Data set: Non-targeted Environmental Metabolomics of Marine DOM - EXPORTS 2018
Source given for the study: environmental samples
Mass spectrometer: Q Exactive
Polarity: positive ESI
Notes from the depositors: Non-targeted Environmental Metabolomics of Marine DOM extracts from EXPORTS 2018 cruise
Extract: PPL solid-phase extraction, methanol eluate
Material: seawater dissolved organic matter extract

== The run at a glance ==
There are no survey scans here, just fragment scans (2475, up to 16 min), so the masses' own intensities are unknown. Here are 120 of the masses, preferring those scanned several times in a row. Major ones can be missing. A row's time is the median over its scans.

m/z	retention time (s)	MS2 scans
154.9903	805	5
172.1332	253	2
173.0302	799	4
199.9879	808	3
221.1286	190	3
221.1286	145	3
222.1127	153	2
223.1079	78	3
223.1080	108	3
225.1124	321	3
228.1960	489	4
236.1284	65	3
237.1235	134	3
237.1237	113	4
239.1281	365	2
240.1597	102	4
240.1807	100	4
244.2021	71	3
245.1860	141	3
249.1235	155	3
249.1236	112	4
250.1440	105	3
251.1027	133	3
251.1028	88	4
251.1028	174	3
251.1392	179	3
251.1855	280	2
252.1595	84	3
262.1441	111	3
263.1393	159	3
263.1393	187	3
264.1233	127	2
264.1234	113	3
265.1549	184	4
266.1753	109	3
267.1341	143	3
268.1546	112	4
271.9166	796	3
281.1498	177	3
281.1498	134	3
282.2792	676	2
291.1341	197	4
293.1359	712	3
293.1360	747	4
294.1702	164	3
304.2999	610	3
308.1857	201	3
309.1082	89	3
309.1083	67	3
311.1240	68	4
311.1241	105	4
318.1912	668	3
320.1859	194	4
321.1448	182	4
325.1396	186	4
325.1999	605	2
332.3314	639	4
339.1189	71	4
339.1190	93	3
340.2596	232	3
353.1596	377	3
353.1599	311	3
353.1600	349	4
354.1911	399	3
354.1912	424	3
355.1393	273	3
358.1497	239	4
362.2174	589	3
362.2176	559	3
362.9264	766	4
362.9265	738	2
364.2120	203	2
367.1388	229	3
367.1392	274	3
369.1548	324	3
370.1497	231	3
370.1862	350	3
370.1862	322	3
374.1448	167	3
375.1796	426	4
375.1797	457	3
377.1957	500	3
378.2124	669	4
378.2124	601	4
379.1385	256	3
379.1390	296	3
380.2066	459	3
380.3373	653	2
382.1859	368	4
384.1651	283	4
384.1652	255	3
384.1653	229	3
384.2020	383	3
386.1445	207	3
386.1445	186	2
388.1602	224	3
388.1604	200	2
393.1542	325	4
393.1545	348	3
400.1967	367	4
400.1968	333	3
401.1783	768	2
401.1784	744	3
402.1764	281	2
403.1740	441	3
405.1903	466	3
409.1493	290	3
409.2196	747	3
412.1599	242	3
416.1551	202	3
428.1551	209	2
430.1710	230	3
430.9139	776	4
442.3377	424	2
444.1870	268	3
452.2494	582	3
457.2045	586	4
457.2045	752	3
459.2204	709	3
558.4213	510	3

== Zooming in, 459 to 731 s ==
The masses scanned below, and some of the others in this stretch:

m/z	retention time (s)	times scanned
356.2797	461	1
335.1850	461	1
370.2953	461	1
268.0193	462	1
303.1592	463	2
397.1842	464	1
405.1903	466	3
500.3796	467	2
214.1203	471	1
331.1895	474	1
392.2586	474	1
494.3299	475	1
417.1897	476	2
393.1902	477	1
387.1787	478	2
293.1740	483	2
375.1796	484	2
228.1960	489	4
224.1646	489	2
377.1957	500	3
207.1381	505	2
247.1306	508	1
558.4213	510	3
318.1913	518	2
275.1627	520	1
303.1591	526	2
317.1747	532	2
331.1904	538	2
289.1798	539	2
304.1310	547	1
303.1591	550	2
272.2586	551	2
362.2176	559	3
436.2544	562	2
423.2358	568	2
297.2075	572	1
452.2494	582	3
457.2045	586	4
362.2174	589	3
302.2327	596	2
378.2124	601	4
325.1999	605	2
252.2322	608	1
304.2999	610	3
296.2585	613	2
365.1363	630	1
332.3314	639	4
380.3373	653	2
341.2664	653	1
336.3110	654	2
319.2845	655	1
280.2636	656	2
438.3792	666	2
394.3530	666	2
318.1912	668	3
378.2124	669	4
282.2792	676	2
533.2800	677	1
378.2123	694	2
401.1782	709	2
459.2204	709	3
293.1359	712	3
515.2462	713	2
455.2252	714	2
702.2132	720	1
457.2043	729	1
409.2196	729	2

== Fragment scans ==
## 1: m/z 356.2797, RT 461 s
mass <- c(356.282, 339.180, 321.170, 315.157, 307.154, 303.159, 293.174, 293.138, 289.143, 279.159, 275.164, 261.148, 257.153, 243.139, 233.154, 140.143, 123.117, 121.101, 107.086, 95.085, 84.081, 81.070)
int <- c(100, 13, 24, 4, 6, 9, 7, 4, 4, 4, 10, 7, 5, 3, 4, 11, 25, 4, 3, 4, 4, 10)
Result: Low-mass fragments fit 140.143 C9H18N+, 123.117 C9H15+, 121.101 C9H13+, 107.086 C8H11+, 95.085 C7H11+, 84.081 C5H10N+, 81.070 C6H9+. Often a marker: 84.081 (lysine or pipecolate immonium); isomers are possible.

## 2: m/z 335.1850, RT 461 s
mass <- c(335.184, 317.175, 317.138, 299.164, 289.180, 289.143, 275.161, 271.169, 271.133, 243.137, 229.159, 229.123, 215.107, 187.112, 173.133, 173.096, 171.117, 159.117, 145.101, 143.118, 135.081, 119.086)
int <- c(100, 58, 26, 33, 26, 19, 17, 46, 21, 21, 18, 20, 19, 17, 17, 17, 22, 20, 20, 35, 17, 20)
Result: Mass differences fit H2O to 317.175, 2 H2O to 299.164, CH2O2 to 289.180, CH2O2 + H2O to 271.169. Low-mass fragments fit 173.133 C13H17+, 171.117 C13H15+, 159.117 C12H15+, 145.101 C11H13+, 143.118 C7H15N2O+, 135.081 C9H11O+, 119.086 C9H11+.

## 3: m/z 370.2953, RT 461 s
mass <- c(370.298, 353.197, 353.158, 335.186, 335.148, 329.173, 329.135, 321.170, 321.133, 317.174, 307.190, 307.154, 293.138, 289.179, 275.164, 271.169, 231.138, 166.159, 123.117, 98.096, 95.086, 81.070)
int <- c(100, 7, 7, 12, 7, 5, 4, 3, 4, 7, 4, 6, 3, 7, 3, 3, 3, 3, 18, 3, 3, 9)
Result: Low-mass fragments fit 166.159 C11H20N+, 123.117 C9H15+, 98.096 C6H12N+, 95.086 C7H11+, 81.070 C6H9+.

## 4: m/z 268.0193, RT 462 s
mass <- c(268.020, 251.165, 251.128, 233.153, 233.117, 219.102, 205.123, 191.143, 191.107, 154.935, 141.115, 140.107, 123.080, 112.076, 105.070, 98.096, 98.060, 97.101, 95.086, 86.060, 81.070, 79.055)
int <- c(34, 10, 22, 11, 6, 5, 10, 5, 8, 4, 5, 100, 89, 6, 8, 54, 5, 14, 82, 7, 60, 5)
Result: Unassigned.

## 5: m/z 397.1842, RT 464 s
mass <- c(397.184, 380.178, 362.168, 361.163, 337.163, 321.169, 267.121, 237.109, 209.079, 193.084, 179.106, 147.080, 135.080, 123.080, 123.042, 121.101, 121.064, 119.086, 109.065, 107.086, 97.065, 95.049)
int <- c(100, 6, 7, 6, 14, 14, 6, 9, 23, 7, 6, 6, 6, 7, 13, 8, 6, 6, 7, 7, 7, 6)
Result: C18H30NaO8+; most likely C18H30O8 as [M+Na]+. No structure assigned. This scan alone may not settle the call.
Peak formulas, by exact mass: 95.049: C6H7O+; 97.065: C6H9O+; 107.086: C8H11+; 109.065: C7H9O+; 119.086: C9H11+; 121.064: C8H9O+; 121.101: C9H13+; 123.042: C5H8NaO2+; 135.080: C9H11O+; 147.080: C10H11O+; 179.106: C11H15O2+; 193.084: C9H14NaO3+; 209.079: C9H14NaO4+; 237.109: C11H18NaO4+; 267.121: C12H20NaO5+; 321.169: C18H25O5+; 337.163: C16H26NaO6+ (loss of C2H4O2); 397.184: C18H30NaO8+ (precursor)

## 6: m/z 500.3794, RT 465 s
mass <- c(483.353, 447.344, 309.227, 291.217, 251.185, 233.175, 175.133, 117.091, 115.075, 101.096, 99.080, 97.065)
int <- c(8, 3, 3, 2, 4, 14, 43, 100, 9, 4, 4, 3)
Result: [M+NH4]+ of C24H50O9, probably PPG (8), CC(O)COC(C)COC(C)COC(C)COC(C)COC(C)COC(C)COC(C)CO. Class: Organooxygen compounds.
Peak formulas, by exact mass: 99.080: C6H11O+; 101.096: C6H13O+; 115.075: C6H11O2+; 117.091: C6H13O2+; 175.133: C9H19O3+; 233.175: C12H25O4+; 483.353: C24H51O9+ (loss of NH3)
Chance of each structure for C24H50O9 [M+NH4]+: PPG (8), CC(O)COC(C)COC(C)COC(C)COC(C)COC(C)COC(C)COC(C)CO (77%); OCCCOCCCOCCCOCCCOCCCOCCCOCCCOCCCO (5%); CC(O)COC(C)COC(C)COC(C)COCC(C)OCC(C)OCC(C)OCC(C)O (4%); other (14%)

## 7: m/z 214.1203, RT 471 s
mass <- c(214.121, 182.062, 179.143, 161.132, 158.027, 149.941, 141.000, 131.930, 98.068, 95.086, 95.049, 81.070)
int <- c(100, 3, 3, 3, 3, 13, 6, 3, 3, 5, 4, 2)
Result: Ion formula C12H17NNaO+; adduct and structure open. This ion alone may not settle the call.

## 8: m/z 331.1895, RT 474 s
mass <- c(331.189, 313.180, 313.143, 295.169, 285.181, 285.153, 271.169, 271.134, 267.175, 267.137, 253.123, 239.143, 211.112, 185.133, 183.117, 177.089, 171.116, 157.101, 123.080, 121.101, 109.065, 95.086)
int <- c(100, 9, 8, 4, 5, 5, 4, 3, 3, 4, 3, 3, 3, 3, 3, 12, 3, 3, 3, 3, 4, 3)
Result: Mass differences fit H2O to 313.180, 2 H2O to 295.169, C2H4O2 to 271.169, C6H10O4 to 185.133. Low-mass fragments fit 171.116 C13H15+, 157.101 C12H13+, 121.101 C9H13+, 109.065 C7H9O+, 95.086 C7H11+.

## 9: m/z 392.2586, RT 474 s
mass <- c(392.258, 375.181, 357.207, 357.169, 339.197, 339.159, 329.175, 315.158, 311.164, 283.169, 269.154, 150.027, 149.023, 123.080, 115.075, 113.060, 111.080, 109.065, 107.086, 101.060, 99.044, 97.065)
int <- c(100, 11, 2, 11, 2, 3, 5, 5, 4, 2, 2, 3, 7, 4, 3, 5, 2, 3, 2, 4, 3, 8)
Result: Low-mass fragments fit 115.075 C6H11O2+, 113.060 C6H9O2+, 111.080 C7H11O+, 109.065 C7H9O+, 107.086 C8H11+, 101.060 C5H9O2+, 99.044 C5H7O2+, 97.065 C6H9O+.

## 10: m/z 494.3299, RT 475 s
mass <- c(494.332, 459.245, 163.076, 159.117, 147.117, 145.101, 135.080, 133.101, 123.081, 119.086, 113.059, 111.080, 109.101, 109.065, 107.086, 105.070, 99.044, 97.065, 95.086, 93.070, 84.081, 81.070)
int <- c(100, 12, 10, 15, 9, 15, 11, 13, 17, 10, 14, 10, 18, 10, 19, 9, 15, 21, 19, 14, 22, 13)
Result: Ion formula probably C28H48NO4S+. This scan alone may not settle the call.
Peak formulas, by exact mass: 81.070: C6H9+; 84.081: C5H10N+; 93.070: C7H9+; 95.086: C7H11+; 97.065: C6H9O+; 99.044: C5H7O2+; 105.070: C8H9+; 107.086: C8H11+; 109.065: C7H9O+; 109.101: C8H13+; 111.080: C7H11O+; 113.059: C6H9O2+; 119.086: C9H11+; 133.101: C10H13+; 135.080: C9H11O+; 145.101: C11H13+; 147.117: C11H15+; 159.117: C12H15+; 163.076: C10H11O2+; 494.332: C28H48NO4S+ (precursor)

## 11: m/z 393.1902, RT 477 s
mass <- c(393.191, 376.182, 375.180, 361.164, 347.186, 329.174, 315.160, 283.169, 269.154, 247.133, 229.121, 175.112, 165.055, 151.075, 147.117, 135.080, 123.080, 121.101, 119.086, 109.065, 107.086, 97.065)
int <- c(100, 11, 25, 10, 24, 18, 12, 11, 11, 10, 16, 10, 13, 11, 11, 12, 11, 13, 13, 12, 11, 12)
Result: C21H29O7+; most likely C21H28O7 as [M+H]+. No structure assigned.
Peak formulas, by exact mass: 97.065: C6H9O+; 107.086: C8H11+; 109.065: C7H9O+; 119.086: C9H11+; 121.101: C9H13+; 135.080: C9H11O+; 147.117: C11H15+; 151.075: C9H11O2+; 165.055: C9H9O3+; 175.112: C12H15O+; 247.133: C15H19O3+; 269.154: C18H21O2+; 283.169: C19H23O2+; 315.160: C19H23O4+ (loss of C2H6O3); 329.174: C20H25O4+ (loss of CH2O2 + H2O); 347.186: C20H27O5+ (loss of CH2O2); 361.164: C20H25O6+ (loss of CH4O); 375.180: C21H27O6+ (loss of H2O); 393.191: C21H29O7+ (precursor)

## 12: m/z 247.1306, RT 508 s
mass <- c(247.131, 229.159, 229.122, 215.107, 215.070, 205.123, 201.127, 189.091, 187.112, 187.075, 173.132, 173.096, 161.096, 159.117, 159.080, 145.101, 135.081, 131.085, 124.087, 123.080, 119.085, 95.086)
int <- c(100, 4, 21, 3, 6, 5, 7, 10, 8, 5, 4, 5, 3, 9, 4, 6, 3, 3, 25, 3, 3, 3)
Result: Ion formula probably C13H20NaO3+.

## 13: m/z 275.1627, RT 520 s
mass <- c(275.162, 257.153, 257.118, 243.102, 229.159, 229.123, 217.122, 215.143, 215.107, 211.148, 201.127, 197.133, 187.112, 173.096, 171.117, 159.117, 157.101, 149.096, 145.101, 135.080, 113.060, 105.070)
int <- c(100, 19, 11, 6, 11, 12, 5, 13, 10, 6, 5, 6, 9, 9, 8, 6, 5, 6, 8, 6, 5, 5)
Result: Low-mass fragments fit 171.117 C13H15+, 159.117 C12H15+, 157.101 C12H13+, 149.096 C10H13O+, 145.101 C11H13+, 135.080 C9H11O+, 113.060 C6H9O2+, 105.070 C8H9+.

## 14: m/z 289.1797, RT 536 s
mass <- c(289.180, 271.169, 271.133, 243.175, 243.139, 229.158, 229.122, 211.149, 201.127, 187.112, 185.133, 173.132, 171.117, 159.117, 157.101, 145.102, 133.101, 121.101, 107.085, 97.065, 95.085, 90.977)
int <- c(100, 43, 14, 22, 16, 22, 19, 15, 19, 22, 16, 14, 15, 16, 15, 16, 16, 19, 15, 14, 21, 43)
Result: Ion formula C18H25O3+; adduct and structure open.
Peak formulas, by exact mass: 95.085: C7H11+; 97.065: C6H9O+; 107.085: C8H11+; 121.101: C9H13+; 133.101: C10H13+; 145.102: C11H13+; 157.101: C12H13+; 159.117: C12H15+; 171.117: C13H15+; 173.132: C13H17+; 185.133: C14H17+; 187.112: C13H15O+; 201.127: C14H17O+ (loss of C4H8O2); 211.149: C16H19+ (loss of C2H6O3); 229.122: C15H17O2+ (loss of C3H8O); 229.158: C16H21O+ (loss of C2H4O2); 243.139: C16H19O2+ (loss of C2H6O); 243.175: C17H23O+ (loss of CH2O2); 271.169: C18H23O2+ (loss of H2O); 289.180: C18H25O3+ (precursor)

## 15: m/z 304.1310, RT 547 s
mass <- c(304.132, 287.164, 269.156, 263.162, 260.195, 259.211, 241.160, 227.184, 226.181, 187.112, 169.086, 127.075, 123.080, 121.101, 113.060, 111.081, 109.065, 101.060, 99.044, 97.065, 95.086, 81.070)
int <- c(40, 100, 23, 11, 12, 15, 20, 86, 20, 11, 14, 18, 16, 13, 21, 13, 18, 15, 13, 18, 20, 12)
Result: Ion formula C18H19NNaO2+; adduct and structure open. This ion alone may not settle the call.

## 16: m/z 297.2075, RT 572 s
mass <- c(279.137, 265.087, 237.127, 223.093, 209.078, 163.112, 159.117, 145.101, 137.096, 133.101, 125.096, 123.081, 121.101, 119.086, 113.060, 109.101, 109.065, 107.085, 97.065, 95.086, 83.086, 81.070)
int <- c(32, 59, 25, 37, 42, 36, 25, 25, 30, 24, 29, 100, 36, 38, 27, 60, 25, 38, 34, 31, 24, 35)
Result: Low-mass fragments fit 163.112 C11H15O+, 137.096 C9H13O+, 133.101 C10H13+, 125.096 C8H13O+, 121.101 C9H13+, 119.086 C9H11+, 113.060 C6H9O2+, 109.101 C8H13+, 109.065 C7H9O+, 107.085 C8H11+, 97.065 C6H9O+, 95.086 C7H11+, 83.086 C6H11+, 81.070 C6H9+.

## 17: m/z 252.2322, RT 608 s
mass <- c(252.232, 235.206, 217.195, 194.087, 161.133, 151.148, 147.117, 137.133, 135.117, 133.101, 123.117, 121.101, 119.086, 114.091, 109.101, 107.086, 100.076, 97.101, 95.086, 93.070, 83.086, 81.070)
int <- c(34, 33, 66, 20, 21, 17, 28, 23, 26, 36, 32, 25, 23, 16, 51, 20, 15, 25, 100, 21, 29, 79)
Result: A weak lead: FA 16:2 amide, C16H29NO, [M+H]+.
Peak formulas, by exact mass: 81.070: C6H9+; 83.086: C6H11+; 93.070: C7H9+; 95.086: C7H11+; 97.101: C7H13+; 100.076: C5H10NO+; 107.086: C8H11+; 109.101: C8H13+; 114.091: C6H12NO+; 119.086: C9H11+; 121.101: C9H13+; 123.117: C9H15+; 133.101: C10H13+; 135.117: C10H15+; 137.133: C10H17+; 151.148: C11H19+; 217.195: C16H25+ (loss of H2O + NH3); 235.206: C16H27O+ (loss of NH3); 252.232: C16H30NO+ (precursor)

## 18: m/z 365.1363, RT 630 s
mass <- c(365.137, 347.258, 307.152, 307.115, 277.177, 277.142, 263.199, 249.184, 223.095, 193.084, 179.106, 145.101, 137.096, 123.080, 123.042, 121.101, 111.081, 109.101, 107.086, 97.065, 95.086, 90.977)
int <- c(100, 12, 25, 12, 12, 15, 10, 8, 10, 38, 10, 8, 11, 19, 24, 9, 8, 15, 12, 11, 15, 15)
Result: C20H22NaO5+; most likely C20H22O5 as [M+Na]+. No structure assigned.
Peak formulas, by exact mass: 95.086: C7H11+; 97.065: C6H9O+; 107.086: C8H11+; 109.101: C8H13+; 111.081: C7H11O+; 121.101: C9H13+; 123.042: C5H8NaO2+; 137.096: C9H13O+; 145.101: C11H13+; 179.106: C11H15O2+; 193.084: C9H14NaO3+; 223.095: C10H16NaO4+; 365.137: C20H22NaO5+ (precursor)

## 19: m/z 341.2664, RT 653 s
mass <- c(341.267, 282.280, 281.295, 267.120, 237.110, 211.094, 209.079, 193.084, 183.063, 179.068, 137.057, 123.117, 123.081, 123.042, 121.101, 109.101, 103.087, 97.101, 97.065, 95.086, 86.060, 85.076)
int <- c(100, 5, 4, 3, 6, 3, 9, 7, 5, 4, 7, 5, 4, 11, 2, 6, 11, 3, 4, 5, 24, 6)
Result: Ion formula C18H38NaO4+; adduct and structure open. This ion alone may not settle the call.

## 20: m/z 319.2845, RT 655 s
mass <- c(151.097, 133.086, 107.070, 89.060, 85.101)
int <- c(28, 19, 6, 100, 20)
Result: C18H38O4, [M+H]+: Triethylene Glycol Monododecyl Ether or an isomer (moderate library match). CCCCCCCCCCCCOCCOCCOCCO Chain, branch and double-bond positions are not determined.
Peak formulas, by exact mass: 85.101: C6H13+; 107.070: C4H11O3+; 151.097: C6H15O4+

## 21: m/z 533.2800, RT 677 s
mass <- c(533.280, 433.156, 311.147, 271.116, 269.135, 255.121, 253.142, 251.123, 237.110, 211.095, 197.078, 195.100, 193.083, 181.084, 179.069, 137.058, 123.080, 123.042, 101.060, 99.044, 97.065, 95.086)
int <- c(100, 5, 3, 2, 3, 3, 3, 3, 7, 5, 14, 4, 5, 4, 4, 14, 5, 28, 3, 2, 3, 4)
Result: Low-mass fragments fit 101.060 C5H9O2+, 99.044 C5H7O2+, 97.065 C6H9O+, 95.086 C7H11+.

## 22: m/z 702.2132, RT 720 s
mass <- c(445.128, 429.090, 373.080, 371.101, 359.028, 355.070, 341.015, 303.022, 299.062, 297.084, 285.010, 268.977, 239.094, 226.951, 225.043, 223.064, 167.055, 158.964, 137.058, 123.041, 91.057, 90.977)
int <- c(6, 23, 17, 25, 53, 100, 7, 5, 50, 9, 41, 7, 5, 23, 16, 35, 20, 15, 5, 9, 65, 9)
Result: Likely siloxane background ion.

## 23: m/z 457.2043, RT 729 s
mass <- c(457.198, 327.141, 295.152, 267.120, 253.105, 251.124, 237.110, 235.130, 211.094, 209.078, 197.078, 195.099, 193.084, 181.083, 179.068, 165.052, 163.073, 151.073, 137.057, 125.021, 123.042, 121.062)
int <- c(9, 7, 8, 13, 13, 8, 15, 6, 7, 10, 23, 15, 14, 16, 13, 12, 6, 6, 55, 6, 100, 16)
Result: C20H34NaO10+; most likely C20H34O10 as [M+Na]+. No structure assigned.
Peak formulas, by exact mass: 121.062: C6H10NaO+; 123.042: C5H8NaO2+; 125.021: C4H6NaO3+; 137.057: C6H10NaO2+; 151.073: C7H12NaO2+; 163.073: C8H12NaO2+; 165.052: C7H10NaO3+; 179.068: C8H12NaO3+; 181.083: C8H14NaO3+; 193.084: C9H14NaO3+; 195.099: C9H16NaO3+; 197.078: C8H14NaO4+; 209.078: C9H14NaO4+; 211.094: C9H16NaO4+; 235.130: C12H20NaO3+; 237.110: C11H18NaO4+; 253.105: C11H18NaO5+; 267.120: C12H20NaO5+; 295.152: C14H24NaO5+; 327.141: C14H24NaO7+

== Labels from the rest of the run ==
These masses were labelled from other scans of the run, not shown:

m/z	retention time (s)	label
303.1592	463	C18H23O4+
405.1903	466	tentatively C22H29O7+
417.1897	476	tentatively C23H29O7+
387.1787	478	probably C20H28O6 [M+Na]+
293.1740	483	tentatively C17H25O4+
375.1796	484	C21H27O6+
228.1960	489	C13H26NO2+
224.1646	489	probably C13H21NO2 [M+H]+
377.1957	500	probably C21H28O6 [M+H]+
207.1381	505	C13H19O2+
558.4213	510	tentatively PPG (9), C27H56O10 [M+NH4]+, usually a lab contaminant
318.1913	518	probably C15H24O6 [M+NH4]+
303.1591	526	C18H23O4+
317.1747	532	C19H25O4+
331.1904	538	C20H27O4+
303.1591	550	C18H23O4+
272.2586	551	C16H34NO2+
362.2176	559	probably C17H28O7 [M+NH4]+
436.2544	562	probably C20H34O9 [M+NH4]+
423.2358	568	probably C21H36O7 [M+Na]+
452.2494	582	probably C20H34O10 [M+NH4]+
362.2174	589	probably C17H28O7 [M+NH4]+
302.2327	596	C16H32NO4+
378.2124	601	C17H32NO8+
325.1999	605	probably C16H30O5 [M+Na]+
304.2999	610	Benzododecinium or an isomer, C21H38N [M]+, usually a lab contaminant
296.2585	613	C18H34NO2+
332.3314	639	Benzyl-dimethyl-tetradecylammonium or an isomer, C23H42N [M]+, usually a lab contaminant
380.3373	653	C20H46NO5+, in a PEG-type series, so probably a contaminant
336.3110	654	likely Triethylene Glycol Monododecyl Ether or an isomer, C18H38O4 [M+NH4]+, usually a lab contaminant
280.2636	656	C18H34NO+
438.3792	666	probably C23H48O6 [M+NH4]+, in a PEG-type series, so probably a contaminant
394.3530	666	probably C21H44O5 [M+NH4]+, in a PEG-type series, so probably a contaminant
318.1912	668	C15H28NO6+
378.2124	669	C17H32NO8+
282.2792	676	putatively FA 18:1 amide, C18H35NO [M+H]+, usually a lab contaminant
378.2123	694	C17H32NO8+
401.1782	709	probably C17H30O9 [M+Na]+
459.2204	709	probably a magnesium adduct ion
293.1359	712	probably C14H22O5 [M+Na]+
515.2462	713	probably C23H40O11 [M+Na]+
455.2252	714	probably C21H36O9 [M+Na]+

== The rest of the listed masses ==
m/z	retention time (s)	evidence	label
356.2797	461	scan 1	unlabelled
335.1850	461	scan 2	unlabelled
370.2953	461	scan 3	unlabelled
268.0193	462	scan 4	unlabelled
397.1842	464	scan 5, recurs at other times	probably C18H30O8 [M+Na]+ (perhaps background, or a peak's tail)
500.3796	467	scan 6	likely PPG (8), C24H50O9 [M+NH4]+, usually a lab contaminant
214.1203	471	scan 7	probably C12H17NNaO+
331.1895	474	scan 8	unlabelled
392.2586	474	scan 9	unlabelled
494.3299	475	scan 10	tentatively C28H48NO4S+
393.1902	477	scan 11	probably C21H28O7 [M+H]+
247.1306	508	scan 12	tentatively C13H20NaO3+
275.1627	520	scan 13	unlabelled
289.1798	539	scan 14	C18H25O3+
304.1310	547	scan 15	probably C18H19NNaO2+
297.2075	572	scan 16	unlabelled
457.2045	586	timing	probably [M+Na]+ of the molecule that gives 452.2494 (C20H34O10)
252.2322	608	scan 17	tentatively FA 16:2 amide, C16H29NO [M+H]+
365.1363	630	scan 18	probably C20H22O5 [M+Na]+
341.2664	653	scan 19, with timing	probably [M+Na]+ of the molecule that gives 336.3110 (likely Triethylene Glycol Monododecyl Ether or an isomer), usually a lab contaminant
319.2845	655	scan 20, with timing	probably [M+H]+ of the molecule that gives 336.3110 (likely Triethylene Glycol Monododecyl Ether or an isomer), usually a lab contaminant
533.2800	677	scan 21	unlabelled
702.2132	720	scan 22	probably a siloxane background ion
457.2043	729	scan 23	probably C20H34O10 [M+Na]+
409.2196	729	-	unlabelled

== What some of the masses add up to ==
- At 582 s, 2 masses probably come from one molecule, C20H34O10: 452.2494 [M+NH4]+ and 457.2045 [M+Na]+.
- At 654 s, 3 masses probably come from one molecule, likely Triethylene Glycol Monododecyl Ether or an isomer (C18H38O4), usually a lab contaminant: 336.3110 [M+NH4]+, 319.2845 [M+H]+ and 341.2664 [M+Na]+.